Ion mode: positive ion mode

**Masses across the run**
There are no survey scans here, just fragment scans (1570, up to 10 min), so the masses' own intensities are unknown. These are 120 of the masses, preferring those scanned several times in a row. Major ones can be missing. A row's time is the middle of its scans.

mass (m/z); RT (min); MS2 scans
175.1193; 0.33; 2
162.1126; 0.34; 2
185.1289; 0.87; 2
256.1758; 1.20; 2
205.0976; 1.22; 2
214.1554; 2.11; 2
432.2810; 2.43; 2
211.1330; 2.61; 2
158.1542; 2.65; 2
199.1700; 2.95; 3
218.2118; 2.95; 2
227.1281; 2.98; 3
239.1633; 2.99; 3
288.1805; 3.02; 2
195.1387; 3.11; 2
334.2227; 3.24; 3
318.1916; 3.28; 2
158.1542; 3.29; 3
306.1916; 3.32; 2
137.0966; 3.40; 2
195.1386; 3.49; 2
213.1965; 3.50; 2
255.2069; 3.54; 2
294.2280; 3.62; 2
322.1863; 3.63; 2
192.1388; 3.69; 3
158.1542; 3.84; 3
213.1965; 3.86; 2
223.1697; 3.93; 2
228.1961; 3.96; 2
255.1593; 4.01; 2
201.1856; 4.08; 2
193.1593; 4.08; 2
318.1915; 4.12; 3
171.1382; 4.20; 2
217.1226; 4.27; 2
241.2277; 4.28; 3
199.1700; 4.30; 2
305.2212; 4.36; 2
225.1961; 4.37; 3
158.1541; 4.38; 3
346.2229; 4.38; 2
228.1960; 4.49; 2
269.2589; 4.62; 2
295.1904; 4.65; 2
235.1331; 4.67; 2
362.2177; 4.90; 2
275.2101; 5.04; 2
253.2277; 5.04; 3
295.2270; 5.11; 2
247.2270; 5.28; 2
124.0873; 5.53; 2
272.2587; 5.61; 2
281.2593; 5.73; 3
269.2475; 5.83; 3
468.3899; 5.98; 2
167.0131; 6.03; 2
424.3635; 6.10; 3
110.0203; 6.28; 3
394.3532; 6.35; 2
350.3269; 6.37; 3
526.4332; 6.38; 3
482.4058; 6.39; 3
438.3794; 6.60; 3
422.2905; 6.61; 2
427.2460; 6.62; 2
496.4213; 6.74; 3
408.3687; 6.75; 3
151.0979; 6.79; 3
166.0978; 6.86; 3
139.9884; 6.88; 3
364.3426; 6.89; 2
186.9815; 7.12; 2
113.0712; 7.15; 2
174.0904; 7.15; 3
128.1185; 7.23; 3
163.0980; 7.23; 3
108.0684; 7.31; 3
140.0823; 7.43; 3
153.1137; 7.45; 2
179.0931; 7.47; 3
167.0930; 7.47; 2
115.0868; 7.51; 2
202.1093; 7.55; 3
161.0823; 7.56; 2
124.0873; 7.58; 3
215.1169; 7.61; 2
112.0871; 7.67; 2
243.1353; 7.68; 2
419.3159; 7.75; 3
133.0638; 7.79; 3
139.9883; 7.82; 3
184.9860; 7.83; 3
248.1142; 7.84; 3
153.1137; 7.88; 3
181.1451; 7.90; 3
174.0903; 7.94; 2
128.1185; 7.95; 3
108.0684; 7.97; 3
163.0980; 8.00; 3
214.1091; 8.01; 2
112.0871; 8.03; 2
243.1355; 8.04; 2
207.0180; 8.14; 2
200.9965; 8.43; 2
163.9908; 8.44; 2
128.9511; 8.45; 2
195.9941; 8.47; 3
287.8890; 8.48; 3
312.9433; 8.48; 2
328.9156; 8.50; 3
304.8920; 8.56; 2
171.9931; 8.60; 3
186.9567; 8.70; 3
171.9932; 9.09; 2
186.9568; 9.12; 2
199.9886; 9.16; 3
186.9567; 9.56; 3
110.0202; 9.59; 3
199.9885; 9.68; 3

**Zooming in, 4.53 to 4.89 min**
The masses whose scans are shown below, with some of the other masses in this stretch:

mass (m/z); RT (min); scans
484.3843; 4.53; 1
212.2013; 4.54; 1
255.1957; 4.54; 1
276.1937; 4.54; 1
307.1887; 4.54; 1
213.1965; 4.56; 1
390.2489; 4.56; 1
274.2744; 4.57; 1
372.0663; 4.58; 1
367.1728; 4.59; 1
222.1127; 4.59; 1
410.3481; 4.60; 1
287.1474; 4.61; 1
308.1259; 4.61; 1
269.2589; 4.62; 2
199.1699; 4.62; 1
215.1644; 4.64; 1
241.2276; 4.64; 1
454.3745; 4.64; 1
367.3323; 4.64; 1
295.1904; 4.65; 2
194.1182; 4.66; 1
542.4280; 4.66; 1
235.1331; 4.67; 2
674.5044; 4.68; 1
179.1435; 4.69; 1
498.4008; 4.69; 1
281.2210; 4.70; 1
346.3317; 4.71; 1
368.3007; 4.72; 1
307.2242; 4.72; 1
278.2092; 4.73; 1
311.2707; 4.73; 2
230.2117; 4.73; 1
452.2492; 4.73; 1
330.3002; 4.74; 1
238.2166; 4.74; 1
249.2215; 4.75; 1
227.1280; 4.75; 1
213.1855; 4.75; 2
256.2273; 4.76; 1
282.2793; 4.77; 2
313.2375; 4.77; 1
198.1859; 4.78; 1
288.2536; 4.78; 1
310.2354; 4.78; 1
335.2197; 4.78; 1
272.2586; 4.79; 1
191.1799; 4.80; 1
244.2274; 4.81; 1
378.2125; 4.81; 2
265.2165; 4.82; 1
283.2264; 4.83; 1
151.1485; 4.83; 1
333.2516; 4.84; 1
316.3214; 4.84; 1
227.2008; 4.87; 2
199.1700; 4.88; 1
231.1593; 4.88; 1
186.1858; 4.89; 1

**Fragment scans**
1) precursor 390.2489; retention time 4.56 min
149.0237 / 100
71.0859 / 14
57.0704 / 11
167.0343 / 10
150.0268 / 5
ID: Small ions: 71.0859 C5H11+, 57.0704 C4H9+.

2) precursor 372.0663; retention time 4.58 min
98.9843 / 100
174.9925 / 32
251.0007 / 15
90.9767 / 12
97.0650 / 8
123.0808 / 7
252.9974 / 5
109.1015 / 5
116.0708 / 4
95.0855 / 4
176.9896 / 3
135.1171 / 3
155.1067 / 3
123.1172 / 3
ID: Reads as inorganic or metal-containing ion. A better scan would help confirm this. Confidence 0.78.

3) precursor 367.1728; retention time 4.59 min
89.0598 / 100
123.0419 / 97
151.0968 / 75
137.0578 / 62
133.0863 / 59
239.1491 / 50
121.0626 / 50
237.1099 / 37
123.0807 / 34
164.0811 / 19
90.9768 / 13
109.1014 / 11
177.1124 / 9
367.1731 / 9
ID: C17H28NaO7+; most likely C17H28O7 as [M+Na]+. No structure assigned. Confidence 0.76.
Peaks:
  89.0598 C4H9O2+
  109.1014 C8H13+
  121.0626 C6H10NaO+
  123.0419 C5H8NaO2+
  123.0807 C8H11O+
  133.0863 C6H13O3+
  137.0578 C6H10NaO2+
  151.0968 C6H15O4+
  177.1124 C8H17O4+ (C9H11NaO3 lost)
  237.1099 C11H18NaO4+ (C6H10O3 lost)
  239.1491 C10H23O6+ (C7H5NaO lost)
  367.1731 C17H28NaO7+ precursor

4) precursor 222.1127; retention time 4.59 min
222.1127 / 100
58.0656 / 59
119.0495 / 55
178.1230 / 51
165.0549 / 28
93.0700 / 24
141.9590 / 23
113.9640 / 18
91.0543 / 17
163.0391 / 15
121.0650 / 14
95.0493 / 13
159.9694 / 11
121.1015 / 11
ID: The ion is C12H16NO3+. Confidence 1.00.
Peaks:
  58.0656 C3H8N+ (C9H8O3 lost)
  91.0543 C7H7+ (C5H9NO3 lost)
  93.0700 C7H9+ (C5H7NO3 lost)
  95.0493 C6H7O+ (C6H9NO2 lost)
  119.0495 C8H7O+ (C4H9NO2 lost)
  121.0650 C8H9O+ (C4H7NO2 lost)
  121.1015 C9H13+ (C3H3NO3 lost)
  163.0391 C9H7O3+ (C3H9N lost)
  165.0549 C9H9O3+ (C3H7N lost)
  178.1230 C11H16NO+ (CO2 lost)
  222.1127 C12H16NO3+ precursor

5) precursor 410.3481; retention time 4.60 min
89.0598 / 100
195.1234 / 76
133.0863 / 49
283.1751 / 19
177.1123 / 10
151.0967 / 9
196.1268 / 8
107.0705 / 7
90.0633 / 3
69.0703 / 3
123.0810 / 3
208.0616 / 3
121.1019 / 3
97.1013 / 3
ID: C21H48NO6+; most likely C21H44O6 as [M+NH4]+. No structure assigned. Confidence 0.82.
Peaks:
  107.0705 C4H11O3+
  151.0967 C6H15O4+
  195.1234 C8H19O5+

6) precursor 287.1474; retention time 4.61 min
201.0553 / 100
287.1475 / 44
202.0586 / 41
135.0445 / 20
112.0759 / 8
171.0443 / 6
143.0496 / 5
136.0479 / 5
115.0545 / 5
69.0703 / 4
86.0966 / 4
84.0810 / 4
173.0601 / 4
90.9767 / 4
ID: The ion is C17H20NO3+. Confidence 0.98. Class: Benzodioxoles. What was isolated is the M+1 isotope of that ion.

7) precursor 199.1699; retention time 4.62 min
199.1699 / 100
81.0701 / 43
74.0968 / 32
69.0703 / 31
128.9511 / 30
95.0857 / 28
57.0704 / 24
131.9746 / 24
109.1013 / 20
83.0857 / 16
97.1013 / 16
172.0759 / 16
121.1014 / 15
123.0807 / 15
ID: The ion is C12H23O2+. Confidence 0.99.
Peaks:
  57.0704 C4H9+ (C8H14O2 lost)
  69.0703 C5H9+ (C7H14O2 lost)
  81.0701 C6H9+ (C6H14O2 lost)
  83.0857 C6H11+ (C6H12O2 lost)
  95.0857 C7H11+ (C5H12O2 lost)
  97.1013 C7H13+ (C5H10O2 lost)
  109.1013 C8H13+ (C4H10O2 lost)
  121.1014 C9H13+
  199.1699 C12H23O2+ precursor

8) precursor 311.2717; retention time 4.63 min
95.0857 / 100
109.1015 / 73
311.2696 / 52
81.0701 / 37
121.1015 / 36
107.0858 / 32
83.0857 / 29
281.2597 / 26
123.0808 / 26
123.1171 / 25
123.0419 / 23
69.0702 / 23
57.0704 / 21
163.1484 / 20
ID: Best ion formula, uncertain: C18H35N2O2+. Confidence 0.79.
Peaks:
  57.0704 C4H9+
  69.0702 C5H9+
  81.0701 C6H9+
  83.0857 C6H11+
  95.0857 C7H11+
  107.0858 C8H11+
  109.1015 C8H13+
  121.1015 C9H13+ (C9H22N2O2 lost)
  123.0808 C8H11O+ (C10H24N2O lost)
  123.1171 C9H15+ (C9H20N2O2 lost)
  163.1484 C12H19+ (C6H16N2O2 lost)
  281.2597 C17H33N2O+ (CH2O lost)
  311.2696 C18H35N2O2+ precursor

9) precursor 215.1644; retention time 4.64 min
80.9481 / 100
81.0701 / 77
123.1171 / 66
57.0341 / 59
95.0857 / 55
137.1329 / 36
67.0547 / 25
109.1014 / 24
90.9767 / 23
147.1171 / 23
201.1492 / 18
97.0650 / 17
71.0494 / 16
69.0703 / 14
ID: C12H23O3+; most likely C12H22O3 as [M+H]+. No structure assigned. Confidence 0.99.
Peaks:
  57.0341 C3H5O+ (C9H18O2 lost)
  67.0547 C5H7+ (C7H16O3 lost)
  69.0703 C5H9+ (C7H14O3 lost)
  71.0494 C4H7O+ (C8H16O2 lost)
  81.0701 C6H9+ (C6H14O3 lost)
  95.0857 C7H11+ (C5H12O3 lost)
  97.0650 C6H9O+ (C6H14O2 lost)
  109.1014 C8H13+ (C4H10O3 lost)
  123.1171 C9H15+ (C3H8O3 lost)
  137.1329 C10H17+ (C2H6O3 lost)
  147.1171 C11H15+
  201.1492 C11H21O3+ (CH2 lost)

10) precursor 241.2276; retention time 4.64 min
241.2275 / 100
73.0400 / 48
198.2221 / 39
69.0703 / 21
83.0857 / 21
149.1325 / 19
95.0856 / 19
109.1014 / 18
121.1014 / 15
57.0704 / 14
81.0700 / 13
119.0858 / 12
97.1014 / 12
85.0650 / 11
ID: The ion is C14H29N2O+. This ion alone may not settle the call. Confidence 0.97.
Peaks:
  57.0704 C4H9+ (C10H20N2O lost)
  69.0703 C5H9+ (C9H20N2O lost)
  73.0400 C2H5N2O+ (C12H24 lost)
  81.0700 C6H9+ (C8H20N2O lost)
  83.0857 C6H11+ (C8H18N2O lost)
  85.0650 C5H9O+ (C9H20N2 lost)
  95.0856 C7H11+ (C7H18N2O lost)
  97.1014 C7H13+ (C7H16N2O lost)
  109.1014 C8H13+ (C6H16N2O lost)
  119.0858 C9H11+
  121.1014 C9H13+
  149.1325 C11H17+
  198.2221 C13H28N+ (HNCO lost)
  241.2275 C14H29N2O+ precursor

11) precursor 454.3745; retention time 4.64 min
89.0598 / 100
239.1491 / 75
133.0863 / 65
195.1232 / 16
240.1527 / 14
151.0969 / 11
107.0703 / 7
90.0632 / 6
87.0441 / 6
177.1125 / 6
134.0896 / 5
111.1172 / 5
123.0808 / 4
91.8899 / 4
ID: Tentatively CCCCCCCCCCCOCCOCCOCCOCCOCCOCCO or a related isomer (C23H48O7, [M+NH4]+). Confidence 0.52.
Peaks:
  87.0441 C4H7O2+
  89.0598 C4H9O2+
  107.0703 C4H11O3+
  111.1172 C8H15+
  123.0808 C8H11O+
  133.0863 C6H13O3+
  151.0969 C6H15O4+
  177.1125 C8H17O4+
  195.1232 C8H19O5+
  239.1491 C10H23O6+

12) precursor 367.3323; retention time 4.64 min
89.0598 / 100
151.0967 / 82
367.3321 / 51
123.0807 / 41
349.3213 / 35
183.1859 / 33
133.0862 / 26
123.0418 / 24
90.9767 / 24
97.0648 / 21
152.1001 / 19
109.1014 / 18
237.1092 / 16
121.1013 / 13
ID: C22H43N2O2+; most likely C22H42N2O2 as [M+H]+. No structure assigned. Confidence 0.80.
Peaks:
  97.0648 C6H9O+
  109.1014 C8H13+
  121.1013 C9H13+
  123.0807 C8H11O+
  183.1859 C11H23N2+ (C11H20O2 lost)
  349.3213 C22H41N2O+ (H2O lost)
  367.3321 C22H43N2O2+ precursor
Chance of each structure for C22H42N2O2 [M+H]+:
  0.49 1,13-diazacyclotetracosane-2,14-dione, O=C1CCCCCCCCCCNC(=O)CCCCCCCCCCN1
  0.51 not listed

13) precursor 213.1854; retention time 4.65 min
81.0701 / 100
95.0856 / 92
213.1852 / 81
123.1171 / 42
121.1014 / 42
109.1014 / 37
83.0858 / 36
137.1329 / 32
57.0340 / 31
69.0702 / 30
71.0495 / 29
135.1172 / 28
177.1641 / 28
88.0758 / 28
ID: C13H25O2+; most likely C13H24O2 as [M+H]+. No structure assigned. Confidence 0.90.
Peaks:
  57.0340 C3H5O+ (C10H20O lost)
  69.0702 C5H9+ (C8H16O2 lost)
  71.0495 C4H7O+ (C9H18O lost)
  81.0701 C6H9+ (C7H16O2 lost)
  83.0858 C6H11+ (C7H14O2 lost)
  95.0856 C7H11+ (C6H14O2 lost)
  109.1014 C8H13+ (C5H12O2 lost)
  123.1171 C9H15+ (C4H10O2 lost)
  135.1172 C10H15+
  137.1329 C10H17+ (C3H8O2 lost)
  177.1641 C13H21+ (2 H2O lost)
  213.1852 C13H25O2+ precursor

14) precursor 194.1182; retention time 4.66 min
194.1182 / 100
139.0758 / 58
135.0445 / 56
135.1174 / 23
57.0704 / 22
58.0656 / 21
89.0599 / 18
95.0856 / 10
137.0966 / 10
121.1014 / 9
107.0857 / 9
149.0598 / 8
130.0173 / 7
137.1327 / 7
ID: Best ion formula, uncertain: C11H16NO2+. Confidence 0.59.
Peaks:
  57.0704 C4H9+ (C7H7NO2 lost)
  58.0656 C3H8N+ (C8H8O2 lost)
  95.0856 C7H11+ (C4H5NO2 lost)
  107.0857 C8H11+ (C3H5NO2 lost)
  121.1014 C9H13+ (C2H3NO2 lost)
  135.0445 C8H7O2+ (C3H9N lost)
  135.1174 C10H15+ (CHNO2 lost)
  137.0966 C9H13O+ (C2H3NO lost)
  139.0758 C8H11O2+ (C3H5N lost)
  149.0598 C9H9O2+ (C2H7N lost)
  194.1182 C11H16NO2+ precursor

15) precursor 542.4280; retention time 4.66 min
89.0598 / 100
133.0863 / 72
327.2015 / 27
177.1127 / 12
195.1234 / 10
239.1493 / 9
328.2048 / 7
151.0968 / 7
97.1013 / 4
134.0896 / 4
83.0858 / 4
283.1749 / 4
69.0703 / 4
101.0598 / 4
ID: C27H60NO9+; most likely C27H56O9 as [M+NH4]+. No structure assigned. Confidence 0.82.
Peaks:
  89.0598 C4H9O2+
  97.1013 C7H13+
  133.0863 C6H13O3+
  151.0968 C6H15O4+
  177.1127 C8H17O4+
  195.1234 C8H19O5+
  239.1493 C10H23O6+
  327.2015 C14H31O8+
Chance of each structure for C27H56O9 [M+NH4]+:
  0.13 CCCCCCCCCCCOCCOCCOCCOCCOCCOCCOCCOCCO
  0.87 not listed

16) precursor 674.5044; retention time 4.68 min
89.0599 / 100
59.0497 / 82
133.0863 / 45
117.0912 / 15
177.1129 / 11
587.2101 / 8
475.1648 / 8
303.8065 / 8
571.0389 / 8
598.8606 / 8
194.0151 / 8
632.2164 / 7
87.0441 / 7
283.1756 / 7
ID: [M+NH4]+ of C33H68O12, probably PPG (11), CC(O)COC(C)COC(C)COC(C)COC(C)COC(C)COC(C)COC(C)COC(C)COC(C)COC(C)CO. Confidence 0.82. Class: Organooxygen compounds.
Peaks:
  59.0497 C3H7O+
  87.0441 C4H7O2+
  89.0599 C4H9O2+ (*COC(C)CO)
  117.0912 C6H13O2+
  133.0863 C6H13O3+
  177.1129 C8H17O4+
  283.1756 C12H27O7+
Chance of each structure for C33H68O12 [M+NH4]+:
  0.82 PPG (11), CC(O)COC(C)COC(C)COC(C)COC(C)COC(C)COC(C)COC(C)COC(C)COC(C)COC(C)CO
  0.18 not listed

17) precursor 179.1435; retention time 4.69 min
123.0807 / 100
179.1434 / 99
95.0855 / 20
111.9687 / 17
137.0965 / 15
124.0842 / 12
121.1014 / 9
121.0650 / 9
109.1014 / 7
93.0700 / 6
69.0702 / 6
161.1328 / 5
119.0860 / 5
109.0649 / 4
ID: The ion is C12H19O+. Confidence 1.00.
Peaks:
  69.0702 C5H9+ (C7H10O lost)
  93.0700 C7H9+ (C5H10O lost)
  95.0855 C7H11+ (C5H8O lost)
  109.0649 C7H9O+ (C5H10 lost)
  109.1014 C8H13+ (C4H6O lost)
  119.0860 C9H11+ (C3H8O lost)
  121.0650 C8H9O+ (C4H10 lost)
  121.1014 C9H13+ (C3H6O lost)
  123.0807 C8H11O+ (C4H8 lost)
  137.0965 C9H13O+ (C3H6 lost)
  161.1328 C12H17+ (H2O lost)
  179.1434 C12H19O+ precursor

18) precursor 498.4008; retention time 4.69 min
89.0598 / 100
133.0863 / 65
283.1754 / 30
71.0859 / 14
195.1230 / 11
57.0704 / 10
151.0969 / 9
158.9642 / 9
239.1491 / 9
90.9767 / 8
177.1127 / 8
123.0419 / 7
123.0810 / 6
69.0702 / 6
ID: Best ion formula, uncertain: C25H56NO8+. Confidence 0.67.
Peaks:
  57.0704 C4H9+
  69.0702 C5H9+
  71.0859 C5H11+
  89.0598 C4H9O2+
  123.0810 C8H11O+
  133.0863 C6H13O3+
  151.0969 C6H15O4+
  177.1127 C8H17O4+
  195.1230 C8H19O5+
  239.1491 C10H23O6+
  283.1754 C12H27O7+
Chance of each structure for C25H52O8 [M+NH4]+:
  0.09 OCCCCCCCCCCCCCOCCOCCOCCOCCOCCOCCO (in silico)
  0.03 CCCCCCCCCCCC(O)COCCOCCOCCOCCOCCOCCO (in silico)
  0.88 not listed

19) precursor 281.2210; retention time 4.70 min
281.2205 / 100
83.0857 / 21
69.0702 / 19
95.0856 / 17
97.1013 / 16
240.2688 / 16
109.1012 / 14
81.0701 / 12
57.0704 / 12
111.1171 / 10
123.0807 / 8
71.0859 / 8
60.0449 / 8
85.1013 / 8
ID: Best ion formula, uncertain: C14H30N2NaO2+. This ion alone may not settle the call. Confidence 0.66.
Peaks:
  57.0704 C4H9+
  60.0449 C2H6NO+
  69.0702 C5H9+
  71.0859 C5H11+
  81.0701 C6H9+
  83.0857 C6H11+ (C8H19N2NaO2 lost)
  85.1013 C6H13+ (C8H17N2NaO2 lost)
  95.0856 C7H11+
  97.1013 C7H13+ (C7H17N2NaO2 lost)
  109.1012 C8H13+
  111.1171 C8H15+ (C6H15N2NaO2 lost)
  123.0807 C8H11O+
  281.2205 C14H30N2NaO2+ precursor

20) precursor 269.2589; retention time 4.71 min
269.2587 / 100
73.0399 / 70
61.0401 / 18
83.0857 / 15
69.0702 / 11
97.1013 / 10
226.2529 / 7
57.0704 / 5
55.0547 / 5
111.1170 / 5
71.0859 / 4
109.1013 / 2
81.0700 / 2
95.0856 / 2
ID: C16H33N2O+; most likely C16H32N2O as [M+H]+. No structure assigned. Confidence 0.81.
Peaks:
  55.0547 C4H7+
  57.0704 C4H9+
  69.0702 C5H9+
  71.0859 C5H11+ (C11H22N2O lost)
  73.0399 C2H5N2O+ (C14H28 lost)
  83.0857 C6H11+ (C10H22N2O lost)
  97.1013 C7H13+ (C9H20N2O lost)
  111.1170 C8H15+ (C8H18N2O lost)
  226.2529 C15H32N+ (HNCO lost)
  269.2587 C16H33N2O+ precursor

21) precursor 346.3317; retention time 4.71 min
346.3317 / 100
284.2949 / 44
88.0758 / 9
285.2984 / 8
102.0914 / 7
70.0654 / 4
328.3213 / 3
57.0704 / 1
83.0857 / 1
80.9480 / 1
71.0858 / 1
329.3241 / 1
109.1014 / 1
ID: The ion is C20H44NO3+. Confidence 1.00.
Peaks:
  284.2949 C18H38NO+ (C2H6O2 lost)
  328.3213 C20H42NO2+ (H2O lost)
  346.3317 C20H44NO3+ precursor

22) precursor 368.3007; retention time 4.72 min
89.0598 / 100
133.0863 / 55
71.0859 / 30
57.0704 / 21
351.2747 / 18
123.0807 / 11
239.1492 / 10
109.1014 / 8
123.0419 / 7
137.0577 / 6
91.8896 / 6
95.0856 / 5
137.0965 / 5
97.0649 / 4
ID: C18H42NO6+; most likely C18H38O6 as [M+NH4]+. No structure assigned. Confidence 0.95. Class: Organooxygen compounds.
Peaks:
  57.0704 C4H9+
  71.0859 C5H11+
  89.0598 C4H9O2+
  95.0856 C7H11+
  97.0649 C6H9O+
  109.1014 C8H13+
  123.0807 C8H11O+
  133.0863 C6H13O3+
  137.0965 C9H13O+
  239.1492 C10H23O6+ (C8H19N lost)
  351.2747 C18H39O6+ (NH3 lost)
Chance of each structure for C18H38O6 [M+NH4]+:
  0.29 3,6,9,12,15-Pentaoxatricosan-1-ol, CCCCCCCCOCCOCCOCCOCCOCCO
  0.11 CCC(C)CCCCOCCOCCOCCOCCOCCO
  0.60 not listed

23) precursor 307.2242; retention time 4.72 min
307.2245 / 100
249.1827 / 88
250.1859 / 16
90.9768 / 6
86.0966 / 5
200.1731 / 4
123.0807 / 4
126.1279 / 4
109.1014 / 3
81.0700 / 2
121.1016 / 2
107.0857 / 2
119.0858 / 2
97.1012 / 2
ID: Best ion formula, uncertain: C17H32NaO3+. Confidence 0.55.
Peaks:
  123.0807 C8H11O+
  249.1827 C14H26NaO2+ (C3H6O lost)
  307.2245 C17H32NaO3+ precursor

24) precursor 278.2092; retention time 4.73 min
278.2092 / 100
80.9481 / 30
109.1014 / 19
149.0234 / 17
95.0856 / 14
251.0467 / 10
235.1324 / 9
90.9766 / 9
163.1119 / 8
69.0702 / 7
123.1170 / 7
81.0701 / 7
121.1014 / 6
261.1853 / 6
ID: The ion is C15H29NNaO2+. This ion alone may not settle the call.

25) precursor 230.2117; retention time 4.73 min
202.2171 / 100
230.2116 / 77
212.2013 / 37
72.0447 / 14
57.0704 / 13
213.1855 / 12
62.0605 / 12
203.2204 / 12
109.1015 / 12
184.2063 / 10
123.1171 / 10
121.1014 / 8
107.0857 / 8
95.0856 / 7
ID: Appears at about the same time as scan 13, and together they fit one molecule, C13H24O2, as [M+H]+ there and [M+NH4]+ here. That would make the ion C13H28NO2+.
Peaks:
  57.0704 C4H9+ (C9H19NO2 lost)
  62.0605 C2H8NO+ (C11H20O lost)
  72.0447 C3H6NO+ (C10H22O lost)
  95.0856 C7H11+
  107.0857 C8H11+
  109.1015 C8H13+
  121.1014 C9H13+
  123.1171 C9H15+
  184.2063 C12H26N+ (CH2O2 lost)
  202.2171 C12H28NO+ (CO lost)
  212.2013 C13H26NO+ (H2O lost)
  213.1855 C13H25O2+ (NH3 lost)
  230.2116 C13H28NO2+ precursor
Chance of each structure for C13H27NO2 [M+H]+:
  0.13 CCCCCCCCCCN(C=O)CCO (in silico)
  0.03 N-(2-hydroxyethyl)undecanamide, CCCCCCCCCCC(=O)NCCO
  0.84 not listed

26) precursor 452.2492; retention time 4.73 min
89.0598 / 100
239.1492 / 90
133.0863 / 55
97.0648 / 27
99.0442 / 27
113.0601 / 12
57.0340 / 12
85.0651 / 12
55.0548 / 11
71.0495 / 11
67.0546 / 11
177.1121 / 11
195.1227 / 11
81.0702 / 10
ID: Candidate ion formulas, none certain: C20H38NO10+ 0.86. Top candidate: [M+NH4]+ of C20H34O10. Assuming C20H38NO10+: fragment formulas: 239.1492 C10H23O6+, 195.1227 C8H19O5+, 177.1121 C8H17O4+, 133.0863 C6H13O3+, 113.0601 C6H9O2+, 99.0442 C5H7O2+, 97.0648 C6H9O+, 89.0598 C4H9O2+, 85.0651 C5H9O+, 81.0702 C6H9+, 71.0495 C4H7O+, 67.0546 C5H7+, 57.0340 C3H5O+, 55.0548 C4H7+.

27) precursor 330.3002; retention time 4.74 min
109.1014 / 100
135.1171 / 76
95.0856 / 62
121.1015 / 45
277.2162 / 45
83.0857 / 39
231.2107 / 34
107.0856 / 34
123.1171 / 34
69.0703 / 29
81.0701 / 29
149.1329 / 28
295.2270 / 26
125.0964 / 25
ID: Candidate ion formulas, none certain: C19H40NO3+ 0.60. Assuming C19H40NO3+: fragment formulas: 231.2107 C17H27+, 149.1329 C11H17+, 135.1171 C10H15+, 125.0964 C8H13O+, 123.1171 C9H15+, 121.1015 C9H13+, 109.1014 C8H13+, 107.0856 C8H11+, 95.0856 C7H11+, 83.0857 C6H11+, 81.0701 C6H9+, 69.0703 C5H9+. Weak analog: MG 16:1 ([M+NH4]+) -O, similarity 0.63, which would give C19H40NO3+.

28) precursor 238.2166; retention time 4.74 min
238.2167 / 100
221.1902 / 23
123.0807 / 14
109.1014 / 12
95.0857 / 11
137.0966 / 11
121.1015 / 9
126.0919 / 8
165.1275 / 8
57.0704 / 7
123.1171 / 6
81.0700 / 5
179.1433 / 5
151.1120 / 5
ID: The ion is C15H28NO+. Confidence 0.98.
Peaks:
  57.0704 C4H9+ (C11H19NO lost)
  81.0700 C6H9+ (C9H19NO lost)
  95.0857 C7H11+ (C8H17NO lost)
  109.1014 C8H13+ (C7H15NO lost)
  121.1015 C9H13+ (C6H15NO lost)
  123.0807 C8H11O+ (C7H17N lost)
  123.1171 C9H15+ (C6H13NO lost)
  126.0919 C7H12NO+ (C8H16 lost)
  137.0966 C9H13O+ (C6H15N lost)
  151.1120 C10H15O+ (C5H13N lost)
  165.1275 C11H17O+ (C4H11N lost)
  179.1433 C12H19O+ (C3H9N lost)
  221.1902 C15H25O+ (NH3 lost)
  238.2167 C15H28NO+ precursor

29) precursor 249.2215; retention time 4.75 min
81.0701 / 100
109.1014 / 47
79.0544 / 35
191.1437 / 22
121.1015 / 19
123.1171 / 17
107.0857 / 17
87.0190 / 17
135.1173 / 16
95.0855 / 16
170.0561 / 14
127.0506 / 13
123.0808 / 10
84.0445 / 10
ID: The ion is C17H29O+. Confidence 1.00.
Peaks:
  79.0544 C6H7+ (C11H22O lost)
  81.0701 C6H9+ (C11H20O lost)
  95.0855 C7H11+ (C10H18O lost)
  107.0857 C8H11+ (C9H18O lost)
  109.1014 C8H13+ (C9H16O lost)
  121.1015 C9H13+ (C8H16O lost)
  123.0808 C8H11O+ (C9H18 lost)
  123.1171 C9H15+ (C8H14O lost)
  135.1173 C10H15+ (C7H14O lost)
  191.1437 C13H19O+ (C4H10 lost)

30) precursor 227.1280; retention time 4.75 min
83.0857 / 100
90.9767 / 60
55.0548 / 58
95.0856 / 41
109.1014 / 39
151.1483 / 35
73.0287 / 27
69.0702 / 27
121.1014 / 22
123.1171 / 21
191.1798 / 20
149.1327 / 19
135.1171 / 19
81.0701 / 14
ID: Tentatively 1,6-Bis(acryloyloxy)hexane, C=CC(=O)OCCCCCCOC(=O)C=C or a related isomer (C12H18O4, [M+H]+). Confidence 0.50.
Peaks:
  55.0548 C4H7+ (C8H12O4 lost)
  69.0702 C5H9+ (C7H10O4 lost)
  73.0287 C3H5O2+ (C9H14O2 lost)
  81.0701 C6H9+ (C6H10O4 lost)
  83.0857 C6H11+ (C6H8O4 lost)
  95.0856 C7H11+ (C5H8O4 lost)
  109.1014 C8H13+ (C4H6O4 lost)
  121.1014 C9H13+ (C3H6O4 lost)
  123.1171 C9H15+ (C3H4O4 lost)
  135.1171 C10H15+ (C2H4O4 lost)
  149.1327 C11H17+ (CH2O4 lost)
Chance of each structure for C12H18O4 [M+H]+:
  0.20 1,6-Bis(acryloyloxy)hexane, C=CC(=O)OCCCCCCOC(=O)C=C
  0.04 (3-methyl-5-prop-2-enoyloxypentyl) prop-2-enoate, C=CC(=O)OCCC(C)CCOC(=O)C=C
  0.76 not listed

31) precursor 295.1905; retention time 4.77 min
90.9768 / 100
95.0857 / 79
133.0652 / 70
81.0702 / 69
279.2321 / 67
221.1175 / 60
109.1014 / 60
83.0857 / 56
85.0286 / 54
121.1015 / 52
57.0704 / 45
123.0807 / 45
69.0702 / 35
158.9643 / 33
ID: Best ion formula, uncertain: C17H27O4+. Confidence 0.84.
Peaks:
  57.0704 C4H9+
  69.0702 C5H9+
  81.0702 C6H9+
  83.0857 C6H11+
  85.0286 C4H5O2+
  95.0857 C7H11+
  109.1014 C8H13+ (C9H14O4 lost)
  121.1015 C9H13+ (C8H14O4 lost)
  123.0807 C8H11O+ (C9H16O3 lost)
  133.0652 C9H9O+ (C8H18O3 lost)
  221.1175 C13H17O3+ (C4H10O lost)

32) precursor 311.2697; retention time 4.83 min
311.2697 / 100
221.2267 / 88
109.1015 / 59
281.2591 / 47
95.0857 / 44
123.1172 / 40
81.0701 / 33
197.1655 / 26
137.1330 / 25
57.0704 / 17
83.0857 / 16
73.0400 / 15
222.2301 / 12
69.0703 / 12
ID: The ion is C18H35N2O2+. Confidence 0.96.
Peaks:
  57.0704 C4H9+
  69.0703 C5H9+
  73.0400 C2H5N2O+
  81.0701 C6H9+
  83.0857 C6H11+
  95.0857 C7H11+
  109.1015 C8H13+
  123.1172 C9H15+ (C9H20N2O2 lost)
  137.1330 C10H17+ (C8H18N2O2 lost)
  197.1655 C11H21N2O+ (C7H14O lost)
  221.2267 C16H29+ (C2H6N2O2 lost)
  281.2591 C17H33N2O+ (CH2O lost)
  311.2697 C18H35N2O2+ precursor

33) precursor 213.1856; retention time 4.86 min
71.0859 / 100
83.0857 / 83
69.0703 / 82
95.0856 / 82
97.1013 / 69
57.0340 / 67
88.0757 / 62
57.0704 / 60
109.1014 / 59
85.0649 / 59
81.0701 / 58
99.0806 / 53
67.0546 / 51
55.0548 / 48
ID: The ion is C13H25O2+. Confidence 1.00.
Peaks:
  55.0548 C4H7+ (C9H18O2 lost)
  57.0340 C3H5O+ (C10H20O lost)
  57.0704 C4H9+ (C9H16O2 lost)
  67.0546 C5H7+ (C8H18O2 lost)
  69.0703 C5H9+ (C8H16O2 lost)
  71.0859 C5H11+ (C8H14O2 lost)
  81.0701 C6H9+ (C7H16O2 lost)
  83.0857 C6H11+ (C7H14O2 lost)
  85.0649 C5H9O+ (C8H16O lost)
  95.0856 C7H11+ (C6H14O2 lost)
  97.1013 C7H13+ (C6H12O2 lost)
  99.0806 C6H11O+ (C7H14O lost)
  109.1014 C8H13+ (C5H12O2 lost)
Chance of each structure:
  0.04 13-Hydroxytridecanoic acid, O=C(O)CCCCCCCCCCCCO as [M+H-H2O]+
  0.04 delta-Tridecalactone, CCCCCCCCC1CCCC(=O)O1 as [M+H]+
  0.03 8-hydroxytridecanoic acid, CCCCCC(O)CCCCCCC(=O)O as [M+H-H2O]+
  0.89 not listed

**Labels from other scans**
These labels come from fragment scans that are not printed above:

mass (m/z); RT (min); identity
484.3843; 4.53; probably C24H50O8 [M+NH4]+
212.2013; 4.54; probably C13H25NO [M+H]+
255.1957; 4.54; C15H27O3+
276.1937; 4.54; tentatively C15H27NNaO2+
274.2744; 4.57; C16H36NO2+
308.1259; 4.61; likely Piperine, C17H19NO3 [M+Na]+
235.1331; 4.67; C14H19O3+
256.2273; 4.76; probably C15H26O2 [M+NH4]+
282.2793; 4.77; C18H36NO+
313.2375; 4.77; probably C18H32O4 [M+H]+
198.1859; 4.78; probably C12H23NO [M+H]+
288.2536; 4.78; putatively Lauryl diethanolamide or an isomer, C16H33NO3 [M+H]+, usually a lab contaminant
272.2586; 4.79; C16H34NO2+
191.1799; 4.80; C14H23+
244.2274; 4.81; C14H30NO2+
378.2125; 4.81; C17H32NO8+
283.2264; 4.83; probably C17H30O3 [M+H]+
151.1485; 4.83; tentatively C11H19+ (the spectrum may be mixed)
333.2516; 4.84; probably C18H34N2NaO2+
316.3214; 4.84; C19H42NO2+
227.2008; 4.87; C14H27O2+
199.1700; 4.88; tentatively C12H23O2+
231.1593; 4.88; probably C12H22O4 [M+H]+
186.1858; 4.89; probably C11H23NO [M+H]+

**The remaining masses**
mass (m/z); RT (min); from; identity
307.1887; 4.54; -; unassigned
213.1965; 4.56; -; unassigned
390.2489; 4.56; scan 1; unassigned
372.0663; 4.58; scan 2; probably an inorganic or metal-containing ion
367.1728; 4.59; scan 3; probably C17H28O7 [M+Na]+
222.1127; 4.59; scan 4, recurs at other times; C12H16NO3+ (perhaps background, or a peak's tail)
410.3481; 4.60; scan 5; probably C21H44O6 [M+NH4]+
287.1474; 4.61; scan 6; perhaps an isotope peak of C17H20NO3+
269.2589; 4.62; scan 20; probably C16H32N2O [M+H]+
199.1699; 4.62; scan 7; C12H23O2+
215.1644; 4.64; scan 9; probably C12H22O3 [M+H]+
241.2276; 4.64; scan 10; probably C14H29N2O+
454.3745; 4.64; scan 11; tentatively CCCCCCCCCCCOCCOCCOCCOCCOCCOCCO or an isomer, C23H48O7 [M+NH4]+, usually a lab contaminant
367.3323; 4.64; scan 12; probably C22H42N2O2 [M+H]+
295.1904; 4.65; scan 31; tentatively C17H27O4+
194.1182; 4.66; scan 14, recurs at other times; tentatively C11H16NO2+ (perhaps background, or a peak's tail)
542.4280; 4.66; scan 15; probably C27H56O9 [M+NH4]+
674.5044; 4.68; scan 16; likely PPG (11), C33H68O12 [M+NH4]+, usually a lab contaminant
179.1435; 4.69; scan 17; C12H19O+
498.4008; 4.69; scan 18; tentatively C25H56NO8+
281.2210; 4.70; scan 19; tentatively C14H30N2NaO2+
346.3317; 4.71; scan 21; C20H44NO3+
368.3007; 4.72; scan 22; probably C18H38O6 [M+NH4]+
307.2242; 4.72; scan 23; tentatively C17H32NaO3+
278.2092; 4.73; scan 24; probably C15H29NNaO2+
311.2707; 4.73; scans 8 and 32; tentatively C18H35N2O2+
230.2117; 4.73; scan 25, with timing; probably [M+NH4]+ of the molecule that gives 213.1855 (C13H24O2)
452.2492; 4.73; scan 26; unassigned
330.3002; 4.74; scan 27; unassigned
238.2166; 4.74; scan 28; C15H28NO+
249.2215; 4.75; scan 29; C17H29O+
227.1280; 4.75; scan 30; tentatively 1,6-Bis(acryloyloxy)hexane or an isomer, C12H18O4 [M+H]+, usually a lab contaminant
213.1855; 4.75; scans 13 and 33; probably C13H24O2 [M+H]+
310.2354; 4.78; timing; probably [M+Na]+ of the molecule that gives 288.2536 (putatively Lauryl diethanolamide or an isomer), usually a lab contaminant
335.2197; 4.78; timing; probably [M+Na]+ of the molecule that gives 313.2375 (C18H32O4)
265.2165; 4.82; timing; probably [M+H-H2O]+ of the molecule that gives 283.2264 (C17H30O3)

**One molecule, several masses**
- At 4.75 min, 2 masses probably come from one molecule, C13H24O2: 213.1855 [M+H]+ and 230.2117 [M+NH4]+.
- At 4.77 min, 2 masses probably come from one molecule, C18H32O4: 313.2375 [M+H]+ and 335.2197 [M+Na]+.
- At 4.78 min, 2 masses probably come from one molecule, putatively Lauryl diethanolamide or an isomer (C16H33NO3), usually a lab contaminant: 288.2536 [M+H]+ and 310.2354 [M+Na]+.
- At 4.83 min, 2 masses probably come from one molecule, C17H30O3: 283.2264 [M+H]+ and 265.2165 [M+H-H2O]+.